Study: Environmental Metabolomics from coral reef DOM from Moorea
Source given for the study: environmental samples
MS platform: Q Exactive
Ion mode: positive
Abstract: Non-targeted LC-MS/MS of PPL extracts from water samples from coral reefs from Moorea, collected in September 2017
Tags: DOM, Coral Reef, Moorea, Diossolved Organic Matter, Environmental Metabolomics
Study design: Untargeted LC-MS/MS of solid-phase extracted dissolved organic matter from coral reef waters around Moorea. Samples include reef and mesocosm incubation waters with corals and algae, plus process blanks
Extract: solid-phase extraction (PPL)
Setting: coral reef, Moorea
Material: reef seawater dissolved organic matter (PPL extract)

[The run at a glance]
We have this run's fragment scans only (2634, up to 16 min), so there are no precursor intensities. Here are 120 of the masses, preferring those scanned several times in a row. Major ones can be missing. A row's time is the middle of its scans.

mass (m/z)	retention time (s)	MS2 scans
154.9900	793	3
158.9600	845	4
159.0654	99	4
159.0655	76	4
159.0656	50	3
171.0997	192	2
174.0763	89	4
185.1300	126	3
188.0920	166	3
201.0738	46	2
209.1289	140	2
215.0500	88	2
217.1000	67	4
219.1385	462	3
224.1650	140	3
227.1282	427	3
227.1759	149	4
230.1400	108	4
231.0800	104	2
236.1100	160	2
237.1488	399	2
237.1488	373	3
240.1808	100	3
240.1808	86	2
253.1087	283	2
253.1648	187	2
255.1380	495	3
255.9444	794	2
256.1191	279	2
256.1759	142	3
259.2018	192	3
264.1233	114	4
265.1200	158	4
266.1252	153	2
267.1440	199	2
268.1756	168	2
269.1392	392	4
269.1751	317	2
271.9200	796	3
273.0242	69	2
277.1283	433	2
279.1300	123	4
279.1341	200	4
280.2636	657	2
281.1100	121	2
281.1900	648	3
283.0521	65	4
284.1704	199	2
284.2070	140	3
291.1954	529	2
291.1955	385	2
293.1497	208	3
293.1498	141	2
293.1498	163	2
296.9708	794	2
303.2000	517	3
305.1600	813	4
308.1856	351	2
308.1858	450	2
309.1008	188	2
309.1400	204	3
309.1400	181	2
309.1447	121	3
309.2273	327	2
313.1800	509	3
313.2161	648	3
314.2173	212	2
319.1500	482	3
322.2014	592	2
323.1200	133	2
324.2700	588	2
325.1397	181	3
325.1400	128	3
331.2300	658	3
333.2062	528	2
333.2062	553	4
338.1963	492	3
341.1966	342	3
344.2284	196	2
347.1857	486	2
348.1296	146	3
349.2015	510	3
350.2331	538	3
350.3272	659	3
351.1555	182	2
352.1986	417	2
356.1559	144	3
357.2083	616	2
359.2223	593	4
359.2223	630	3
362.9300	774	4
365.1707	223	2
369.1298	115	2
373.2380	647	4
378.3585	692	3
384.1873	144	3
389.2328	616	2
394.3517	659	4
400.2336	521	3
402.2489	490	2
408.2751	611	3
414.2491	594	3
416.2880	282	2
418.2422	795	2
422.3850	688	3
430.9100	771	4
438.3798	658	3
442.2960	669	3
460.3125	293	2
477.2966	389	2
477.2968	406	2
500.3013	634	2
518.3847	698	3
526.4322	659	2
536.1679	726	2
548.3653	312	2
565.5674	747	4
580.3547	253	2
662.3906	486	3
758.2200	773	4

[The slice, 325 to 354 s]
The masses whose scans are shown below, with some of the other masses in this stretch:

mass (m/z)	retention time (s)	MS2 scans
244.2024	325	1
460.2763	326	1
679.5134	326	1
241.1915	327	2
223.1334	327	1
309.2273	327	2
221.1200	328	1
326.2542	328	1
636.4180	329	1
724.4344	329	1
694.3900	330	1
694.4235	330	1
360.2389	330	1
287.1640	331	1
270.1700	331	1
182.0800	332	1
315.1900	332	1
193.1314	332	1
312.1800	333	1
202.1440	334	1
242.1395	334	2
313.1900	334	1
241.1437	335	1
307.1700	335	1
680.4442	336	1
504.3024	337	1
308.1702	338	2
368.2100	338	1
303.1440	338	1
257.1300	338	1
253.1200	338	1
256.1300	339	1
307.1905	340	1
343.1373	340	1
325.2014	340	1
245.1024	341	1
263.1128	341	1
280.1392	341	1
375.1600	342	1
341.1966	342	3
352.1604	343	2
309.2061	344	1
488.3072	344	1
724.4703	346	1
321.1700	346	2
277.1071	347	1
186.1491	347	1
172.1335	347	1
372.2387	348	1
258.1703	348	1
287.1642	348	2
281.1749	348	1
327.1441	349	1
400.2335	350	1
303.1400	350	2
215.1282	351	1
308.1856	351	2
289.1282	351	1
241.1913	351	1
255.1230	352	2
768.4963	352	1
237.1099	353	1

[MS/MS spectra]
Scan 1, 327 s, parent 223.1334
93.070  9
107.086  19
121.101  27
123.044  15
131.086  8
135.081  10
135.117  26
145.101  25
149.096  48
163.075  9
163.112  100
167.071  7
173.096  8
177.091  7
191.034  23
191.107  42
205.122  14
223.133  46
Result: Ion formula C13H19O3+; adduct and structure open. (p = 1.00).
Peak assignments:
- 223.133: C13H19O3+ (precursor)
- 205.122: C13H17O2+ loss of H2O
- 191.107: C12H15O2+ loss of CH4O
- 177.091: C11H13O2+ loss of C2H6O
- 173.096: C12H13O+
- 167.071: C9H11O3+ loss of C4H8
- 163.112: C11H15O+ loss of C2H4O2
- 163.075: C10H11O2+ loss of C3H8O
- 149.096: C10H13O+ loss of C3H6O2
- 135.117: C10H15+ loss of C3H4O3
- 135.081: C9H11O+ loss of C4H8O2
- 123.044: C7H7O2+
- 121.101: C9H13+
- 107.086: C8H11+
- 93.070: C7H9+

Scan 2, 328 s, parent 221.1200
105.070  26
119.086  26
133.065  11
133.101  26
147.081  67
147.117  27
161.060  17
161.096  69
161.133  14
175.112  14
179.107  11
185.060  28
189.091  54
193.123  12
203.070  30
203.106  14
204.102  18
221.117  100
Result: No annotation.

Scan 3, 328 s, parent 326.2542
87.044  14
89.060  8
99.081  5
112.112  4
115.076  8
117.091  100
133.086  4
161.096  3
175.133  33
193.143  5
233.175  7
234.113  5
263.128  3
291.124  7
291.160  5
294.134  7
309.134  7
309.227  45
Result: C15H36NO6+; most likely C15H32O6 as [M+NH4]+. No structure assigned. (p = 0.96). Likely class: Organooxygen compounds.
Peak assignments:
- 309.227: C15H33O6+ loss of NH3
- 233.175: C12H25O4+
- 193.143: C9H21O4+
- 175.133: C9H19O3+
- 117.091: C6H13O2+
- 115.076: C6H11O2+
- 99.081: C6H11O+
- 89.060: C4H9O2+
- 87.044: C4H7O2+

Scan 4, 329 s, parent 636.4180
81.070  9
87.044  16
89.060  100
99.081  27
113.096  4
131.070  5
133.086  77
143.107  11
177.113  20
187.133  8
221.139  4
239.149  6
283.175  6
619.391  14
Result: C28H62NO14+; most likely C28H58O14 as [M+NH4]+. No structure assigned. (p = 0.99).
Peak assignments:
- 619.391: C28H59O14+ loss of NH3
- 283.175: C12H27O7+
- 239.149: C10H23O6+
- 187.133: C10H19O3+
- 177.113: C8H17O4+
- 143.107: C8H15O2+
- 133.086: C6H13O3+
- 131.070: C6H11O3+
- 99.081: C6H11O+
- 89.060: C4H9O2+
- 87.044: C4H7O2+
- 81.070: C6H9+

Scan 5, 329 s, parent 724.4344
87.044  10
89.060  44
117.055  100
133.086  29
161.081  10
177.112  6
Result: C31H66NO17+; most likely C31H62O17 as [M+NH4]+. No structure assigned. (p = 0.96). Likely class: Carboxylic acids and derivatives.
Peak assignments:
- 177.112: C8H17O4+
- 161.081: C7H13O4+
- 133.086: C6H13O3+
- 117.055: C5H9O3+
- 89.060: C4H9O2+
- 87.044: C4H7O2+
Structure candidates for C31H62O17 [M+NH4]+, most likely first:
- COC(=O)COCCOCCOCCOCCOCCOCCOCCOCCOCCOCCOCCOCCOCCOCCO 44%
- O=C(O)CCOCCOCCOCCOCCOCCOCCOCCOCCOCCOCCOCCOCCOCCOCCO 9%
- something else 47%

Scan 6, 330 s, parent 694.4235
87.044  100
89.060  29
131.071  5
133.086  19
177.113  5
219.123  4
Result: C30H64NO16+; most likely C30H60O16 as [M+NH4]+. No structure assigned. (p = 0.98). Likely class: Organooxygen compounds.
Peak assignments:
- 177.113: C8H17O4+
- 133.086: C6H13O3+
- 131.071: C6H11O3+
- 89.060: C4H9O2+
- 87.044: C4H7O2+
Structure candidates for C30H60O16 [M+NH4]+, most likely first:
- CC(=O)OCCOCCOCCOCCOCCOCCOCCOCCOCCOCCOCCOCCOCCOCCO (in silico) 18%
- something else 82%

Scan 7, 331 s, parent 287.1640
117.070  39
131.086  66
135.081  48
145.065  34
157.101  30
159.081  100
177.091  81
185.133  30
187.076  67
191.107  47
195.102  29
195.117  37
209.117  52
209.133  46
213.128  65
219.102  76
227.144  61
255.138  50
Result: Mass differences fit CH4O to 255.138, C2H4O2 to 227.144, C5H8 to 219.102, C6H6 to 209.117. Tentative formulas, best first: C18H23O3+ 0.78. If C18H23O3+: assigned product ions: 255.138 C17H19O2+, 227.144 C16H19O+, 219.102 C13H15O3+, 213.128 C15H17O+, 209.133 C16H17+, 209.117 C12H17O3+, 195.117 C15H15+, 195.102 C11H15O3+, 191.107 C12H15O2+, 187.076 C12H11O2+, 185.133 C14H17+, 177.091 C11H13O2+, 159.081 C11H11O+, 157.101 C12H13+, 145.065 C10H9O+, 135.081 C9H11O+, 117.070 C9H9+. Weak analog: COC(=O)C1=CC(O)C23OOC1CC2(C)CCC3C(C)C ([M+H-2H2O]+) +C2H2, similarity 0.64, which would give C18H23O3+.

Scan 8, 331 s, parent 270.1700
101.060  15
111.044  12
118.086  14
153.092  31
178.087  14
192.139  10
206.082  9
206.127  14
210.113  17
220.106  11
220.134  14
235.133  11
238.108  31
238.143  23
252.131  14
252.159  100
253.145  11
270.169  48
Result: Ion formula C14H24NO4+; adduct and structure open. (p = 0.99).
Peak assignments:
- 270.169: C14H24NO4+ (precursor)
- 253.145: C14H21O4+ loss of NH3
- 252.159: C14H22NO3+ loss of H2O
- 238.143: C13H20NO3+ loss of CH4O
- 235.133: C14H19O3+ loss of H2O + NH3
- 220.134: C13H18NO2+
- 210.113: C11H16NO3+ loss of C3H8O
- 192.139: C12H18NO+ loss of C2H6O3
- 153.092: C9H13O2+
- 118.086: C5H12NO2+
- 111.044: C6H7O2+
- 101.060: C5H9O2+

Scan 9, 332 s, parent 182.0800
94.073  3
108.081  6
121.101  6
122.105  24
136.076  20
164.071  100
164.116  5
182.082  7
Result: Small ions: 136.076 C8H10NO+, 108.081 C7H10N+.

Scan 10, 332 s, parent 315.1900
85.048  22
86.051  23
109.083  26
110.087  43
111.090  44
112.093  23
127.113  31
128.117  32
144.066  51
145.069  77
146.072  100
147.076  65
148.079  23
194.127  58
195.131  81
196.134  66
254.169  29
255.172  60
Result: Small ions: 144.066 C6H10NO3+.

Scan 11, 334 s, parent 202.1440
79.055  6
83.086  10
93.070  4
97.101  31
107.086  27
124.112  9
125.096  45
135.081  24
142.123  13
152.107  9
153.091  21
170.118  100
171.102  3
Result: Ion formula C10H20NO3+; adduct and structure open. (p = 1.00). Likely class: Fatty Acyls.
Peak assignments:
- 170.118: C9H16NO2+ loss of CH4O
- 153.091: C9H13O2+
- 152.107: C9H14NO+
- 142.123: C8H16NO+ loss of C2H4O2
- 135.081: C9H11O+
- 125.096: C8H13O+ loss of C2H7NO2
- 124.112: C8H14N+ loss of C2H6O3
- 107.086: C8H11+
- 97.101: C7H13+
- 83.086: C6H11+
- 79.055: C6H7+

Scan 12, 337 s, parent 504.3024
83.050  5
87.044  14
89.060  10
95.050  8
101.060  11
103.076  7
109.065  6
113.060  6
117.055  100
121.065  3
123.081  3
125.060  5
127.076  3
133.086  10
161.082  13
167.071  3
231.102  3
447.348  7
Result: C21H46NO12+; most likely C21H42O12 as [M+NH4]+. No structure assigned. (p = 0.97).
Peak assignments:
- 161.082: C7H13O4+
- 133.086: C6H13O3+
- 125.060: C7H9O2+
- 117.055: C5H9O3+
- 113.060: C6H9O2+
- 109.065: C7H9O+
- 103.076: C5H11O2+
- 101.060: C5H9O2+
- 95.050: C6H7O+
- 89.060: C4H9O2+
- 87.044: C4H7O2+
- 83.050: C5H7O+
Structure candidates for C21H42O12 [M+NH4]+, most likely first:
- COC(=O)COCCOCCOCCOCCOCCOCCOCCOCCOCCO 39%
- O=C(O)CCOCCOCCOCCOCCOCCOCCOCCOCCOCCO 5%
- something else 56%

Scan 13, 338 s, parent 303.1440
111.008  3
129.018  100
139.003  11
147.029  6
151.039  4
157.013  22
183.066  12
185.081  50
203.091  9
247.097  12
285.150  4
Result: Ion formula C14H23O7+; adduct and structure open. (p = 1.00). Likely class: Carboxylic acids and derivatives.
Peak assignments:
- 203.091: C9H15O5+
- 185.081: C9H13O4+
- 183.066: C9H11O4+
- 157.013: C6H5O5+
- 151.039: C8H7O3+
- 147.029: C5H7O5+
- 129.018: C5H5O4+

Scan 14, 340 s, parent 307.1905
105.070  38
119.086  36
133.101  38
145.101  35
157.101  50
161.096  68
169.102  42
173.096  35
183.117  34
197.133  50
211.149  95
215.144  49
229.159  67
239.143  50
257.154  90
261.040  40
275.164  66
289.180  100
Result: Ion formula C18H27O4+; adduct and structure open. (p = 1.00).
Peak assignments:
- 289.180: C18H25O3+ loss of H2O
- 275.164: C17H23O3+ loss of CH4O
- 257.154: C17H21O2+
- 239.143: C17H19O+
- 229.159: C16H21O+ loss of C2H6O3
- 215.144: C15H19O+ loss of C3H8O3
- 211.149: C16H19+
- 197.133: C15H17+
- 173.096: C12H13O+
- 161.096: C11H13O+
- 157.101: C12H13+
- 133.101: C10H13+
- 119.086: C9H11+
- 105.070: C8H9+

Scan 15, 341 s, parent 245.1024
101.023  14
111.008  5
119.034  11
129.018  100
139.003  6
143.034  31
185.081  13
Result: Ion formula C11H17O6+; adduct and structure open. (p = 1.00). Likely class: Carboxylic acids and derivatives.
Peak assignments:
- 185.081: C9H13O4+ loss of C2H4O2
- 143.034: C6H7O4+
- 129.018: C5H5O4+
- 119.034: C4H7O4+
- 111.008: C5H3O3+
- 101.023: C4H5O3+

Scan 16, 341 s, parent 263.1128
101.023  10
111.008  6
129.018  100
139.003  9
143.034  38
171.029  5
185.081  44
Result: C11H19O7+; most likely C11H18O7 as [M+H]+. No structure assigned. (p = 1.00). Likely class: Carboxylic acids and derivatives.
Peak assignments:
- 185.081: C9H13O4+ loss of C2H6O3
- 143.034: C6H7O4+
- 129.018: C5H5O4+
- 111.008: C5H3O3+
- 101.023: C4H5O3+
Structure candidates for C11H18O7 [M+H]+, most likely first:
- CCCCOC(=O)CC(O)(CC(=O)OC)C(=O)O (in silico) 5%
- CCCCOC(=O)CC(O)(CC(=O)O)C(=O)OC (in silico) 4%
- CCCOC(=O)CC(O)(CC(=O)OC)C(=O)OC 3%
- something else 88%

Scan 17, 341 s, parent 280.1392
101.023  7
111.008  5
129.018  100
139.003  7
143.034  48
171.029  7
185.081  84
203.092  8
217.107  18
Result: Appears at about the same time as scan 16, and together they fit one molecule, C11H18O7, as [M+H]+ there and [M+NH4]+ here. The ion is then C11H22NO7+.
Peak assignments:
- 217.107: C10H17O5+ loss of CH5NO2
- 203.092: C9H15O5+ loss of C2H7NO2
- 185.081: C9H13O4+
- 143.034: C6H7O4+
- 129.018: C5H5O4+
- 111.008: C5H3O3+
- 101.023: C4H5O3+
Structure candidates for C11H18O7 [M+NH4]+, most likely first:
- CCCCOC(=O)CC(O)(CC(=O)OC)C(=O)O (in silico) 7%
- CCCCOC(=O)CC(O)(CC(=O)O)C(=O)OC (in silico) 6%
- something else 87%

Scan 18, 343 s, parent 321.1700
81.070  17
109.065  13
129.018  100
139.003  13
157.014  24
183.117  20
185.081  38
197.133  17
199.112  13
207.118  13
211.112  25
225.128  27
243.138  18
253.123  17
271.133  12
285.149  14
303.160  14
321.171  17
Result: Ion formula C18H25O5+; adduct and structure open. (p = 0.97).
Peak assignments:
- 321.171: C18H25O5+ (precursor)
- 303.160: C18H23O4+ loss of H2O
- 285.149: C18H21O3+ loss of 2 H2O
- 271.133: C17H19O3+
- 253.123: C17H17O2+
- 243.138: C16H19O2+ loss of C2H6O3
- 225.128: C16H17O+
- 211.112: C15H15O+
- 207.118: C16H15+
- 199.112: C14H15O+
- 197.133: C15H17+
- 185.081: C9H13O4+
- 183.117: C14H15+
- 157.014: C6H5O5+
- 129.018: C5H5O4+
- 109.065: C7H9O+
- 81.070: C6H9+

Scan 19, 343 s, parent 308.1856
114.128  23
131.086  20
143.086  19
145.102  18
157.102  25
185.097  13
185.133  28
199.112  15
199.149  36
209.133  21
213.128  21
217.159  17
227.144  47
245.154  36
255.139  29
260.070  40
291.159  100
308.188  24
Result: Ion formula C17H26NO4+; adduct and structure open. (p = 0.99).
Peak assignments:
- 308.188: C17H26NO4+ (precursor)
- 291.159: C17H23O4+ loss of NH3
- 255.139: C17H19O2+ loss of 2 H2O + NH3
- 245.154: C16H21O2+ loss of CH5NO2
- 227.144: C16H19O+
- 217.159: C15H21O+ loss of C2H5NO3
- 213.128: C15H17O+
- 209.133: C16H17+
- 199.149: C15H19+
- 199.112: C14H15O+
- 185.133: C14H17+
- 157.102: C12H13+
- 143.086: C11H11+

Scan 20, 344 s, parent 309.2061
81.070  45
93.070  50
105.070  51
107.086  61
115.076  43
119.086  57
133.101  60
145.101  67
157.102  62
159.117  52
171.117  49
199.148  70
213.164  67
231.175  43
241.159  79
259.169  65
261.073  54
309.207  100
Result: Ion formula C18H29O4+; adduct and structure open. (p = 0.97).
Peak assignments:
- 309.207: C18H29O4+ (precursor)
- 259.169: C17H23O2+
- 241.159: C17H21O+
- 231.175: C16H23O+ loss of C2H6O3
- 213.164: C16H21+
- 199.148: C15H19+
- 159.117: C12H15+
- 157.102: C12H13+
- 133.101: C10H13+
- 119.086: C9H11+
- 115.076: C6H11O2+
- 107.086: C8H11+
- 105.070: C8H9+
- 93.070: C7H9+
- 81.070: C6H9+

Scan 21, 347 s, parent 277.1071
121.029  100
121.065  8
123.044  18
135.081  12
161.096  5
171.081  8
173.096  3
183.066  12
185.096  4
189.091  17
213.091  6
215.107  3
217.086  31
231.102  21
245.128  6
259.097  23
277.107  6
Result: Ion formula C15H17O5+; adduct and structure open. (p = 1.00).
Peak assignments:
- 277.107: C15H17O5+ (precursor)
- 259.097: C15H15O4+ loss of H2O
- 231.102: C14H15O3+ loss of CH2O2
- 217.086: C13H13O3+ loss of C2H4O2
- 213.091: C14H13O2+ loss of CH2O2 + H2O
- 189.091: C12H13O2+ loss of C3H4O3
- 185.096: C13H13O+ loss of C2H4O4
- 183.066: C9H11O4+ loss of C6H6O
- 171.081: C12H11O+
- 161.096: C11H13O+
- 135.081: C9H11O+
- 123.044: C7H7O2+
- 121.065: C8H9O+
- 121.029: C7H5O2+

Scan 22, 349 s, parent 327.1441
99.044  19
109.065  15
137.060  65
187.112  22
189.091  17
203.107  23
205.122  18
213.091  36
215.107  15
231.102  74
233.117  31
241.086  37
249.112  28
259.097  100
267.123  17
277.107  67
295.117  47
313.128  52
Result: C16H23O7+; most likely C16H22O7 as [M+H]+. No structure assigned. (p = 0.96).
Peak assignments:
- 313.128: C15H21O7+ loss of CH2
- 295.117: C15H19O6+ loss of CH4O
- 277.107: C15H17O5+
- 267.123: C14H19O5+ loss of C2H4O2
- 259.097: C15H15O4+
- 249.112: C14H17O4+ loss of C2H6O3
- 241.086: C15H13O3+
- 233.117: C14H17O3+ loss of C2H6O4
- 231.102: C14H15O3+
- 215.107: C14H15O2+
- 213.091: C14H13O2+
- 205.122: C13H17O2+
- 203.107: C13H15O2+
- 189.091: C12H13O2+
- 187.112: C13H15O+
- 137.060: C8H9O2+
- 109.065: C7H9O+
- 99.044: C5H7O2+

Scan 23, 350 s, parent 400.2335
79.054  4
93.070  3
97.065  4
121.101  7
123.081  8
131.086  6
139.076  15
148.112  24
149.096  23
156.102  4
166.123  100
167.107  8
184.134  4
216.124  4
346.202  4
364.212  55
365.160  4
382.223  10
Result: Ion formula C20H34NO7+; adduct and structure open. (p = 1.00).
Peak assignments:
- 382.223: C20H32NO6+ loss of H2O
- 364.212: C20H30NO5+ loss of 2 H2O
- 184.134: C10H18NO2+
- 167.107: C10H15O2+
- 166.123: C10H16NO+
- 156.102: C8H14NO2+
- 149.096: C10H13O+
- 148.112: C10H14N+
- 139.076: C8H11O2+
- 123.081: C8H11O+
- 121.101: C9H13+

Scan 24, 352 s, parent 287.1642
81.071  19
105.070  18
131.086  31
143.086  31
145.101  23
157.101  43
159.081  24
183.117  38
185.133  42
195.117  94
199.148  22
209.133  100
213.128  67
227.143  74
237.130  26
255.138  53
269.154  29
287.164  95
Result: Ion formula C18H23O3+; adduct and structure open. (p = 1.00).
Peak assignments:
- 287.164: C18H23O3+ (precursor)
- 269.154: C18H21O2+ loss of H2O
- 255.138: C17H19O2+ loss of CH4O
- 227.143: C16H19O+ loss of C2H4O2
- 213.128: C15H17O+ loss of C3H6O2
- 209.133: C16H17+ loss of C2H6O3
- 199.148: C15H19+ loss of C3H4O3
- 195.117: C15H15+ loss of C3H8O3
- 185.133: C14H17+
- 183.117: C14H15+
- 159.081: C11H11O+
- 157.101: C12H13+
- 143.086: C11H11+
- 105.070: C8H9+

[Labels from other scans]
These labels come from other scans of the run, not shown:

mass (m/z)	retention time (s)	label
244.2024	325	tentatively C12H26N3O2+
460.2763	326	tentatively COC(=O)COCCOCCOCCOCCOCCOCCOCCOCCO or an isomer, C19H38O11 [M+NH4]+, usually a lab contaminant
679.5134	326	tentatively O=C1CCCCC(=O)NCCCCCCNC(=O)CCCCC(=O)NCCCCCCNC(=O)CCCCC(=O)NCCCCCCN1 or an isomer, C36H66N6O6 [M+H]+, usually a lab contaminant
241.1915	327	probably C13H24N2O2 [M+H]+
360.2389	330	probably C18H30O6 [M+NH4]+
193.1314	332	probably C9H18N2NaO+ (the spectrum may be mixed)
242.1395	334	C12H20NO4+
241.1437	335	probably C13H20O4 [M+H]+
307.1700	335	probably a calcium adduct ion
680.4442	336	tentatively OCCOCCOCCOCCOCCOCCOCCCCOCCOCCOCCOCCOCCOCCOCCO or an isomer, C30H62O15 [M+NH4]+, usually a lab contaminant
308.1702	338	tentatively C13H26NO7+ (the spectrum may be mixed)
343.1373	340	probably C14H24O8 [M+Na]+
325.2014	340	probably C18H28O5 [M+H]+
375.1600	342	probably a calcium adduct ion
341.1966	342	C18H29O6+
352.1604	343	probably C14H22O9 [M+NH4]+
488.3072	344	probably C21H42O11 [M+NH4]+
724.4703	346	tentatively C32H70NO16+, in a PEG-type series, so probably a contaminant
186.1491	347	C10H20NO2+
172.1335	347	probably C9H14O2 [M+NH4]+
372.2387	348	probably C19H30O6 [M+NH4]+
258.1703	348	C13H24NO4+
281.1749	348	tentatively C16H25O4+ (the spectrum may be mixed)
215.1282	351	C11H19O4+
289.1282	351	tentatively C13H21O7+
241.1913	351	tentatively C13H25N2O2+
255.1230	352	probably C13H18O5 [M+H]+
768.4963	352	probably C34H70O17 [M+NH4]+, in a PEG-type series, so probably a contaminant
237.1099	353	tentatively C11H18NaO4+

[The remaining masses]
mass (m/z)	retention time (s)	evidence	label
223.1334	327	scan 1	C13H19O3+
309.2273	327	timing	probably [M+H]+ of the molecule that gives 326.2542 (C15H32O6)
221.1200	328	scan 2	unknown
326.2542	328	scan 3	probably C15H32O6 [M+NH4]+
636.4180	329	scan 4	probably C28H58O14 [M+NH4]+, in a PEG-type series, so probably a contaminant
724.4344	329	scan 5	probably C31H62O17 [M+NH4]+, in a PEG-type series, so probably a contaminant
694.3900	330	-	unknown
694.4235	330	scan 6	probably C30H60O16 [M+NH4]+
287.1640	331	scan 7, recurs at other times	unknown (perhaps background, or a peak's tail)
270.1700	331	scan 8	C14H24NO4+
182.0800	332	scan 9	unknown
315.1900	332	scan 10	unknown
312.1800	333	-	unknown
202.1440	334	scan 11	C10H20NO3+
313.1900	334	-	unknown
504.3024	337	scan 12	probably C21H42O12 [M+NH4]+
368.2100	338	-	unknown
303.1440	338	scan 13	C14H23O7+
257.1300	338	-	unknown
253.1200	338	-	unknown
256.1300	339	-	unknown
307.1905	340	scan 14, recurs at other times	C18H27O4+ (perhaps background, or a peak's tail)
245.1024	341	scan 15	C11H17O6+
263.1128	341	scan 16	probably C11H18O7 [M+H]+
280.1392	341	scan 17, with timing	probably [M+NH4]+ of the molecule that gives 263.1128 (C11H18O7)
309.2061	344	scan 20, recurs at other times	C18H29O4+ (perhaps background, or a peak's tail)
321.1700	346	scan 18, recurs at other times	C18H25O5+ (perhaps background, or a peak's tail)
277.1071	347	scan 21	C15H17O5+
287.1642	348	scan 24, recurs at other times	C18H23O3+ (perhaps background, or a peak's tail)
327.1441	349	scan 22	probably C16H22O7 [M+H]+
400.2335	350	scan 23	C20H34NO7+
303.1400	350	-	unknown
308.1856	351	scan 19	C17H26NO4+

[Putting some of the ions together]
- At 328 s, 2 masses probably come from one molecule, C15H32O6: 326.2542 [M+NH4]+ and 309.2273 [M+H]+.
- At 341 s, 2 masses probably come from one molecule, C11H18O7: 263.1128 [M+H]+ and 280.1392 [M+NH4]+.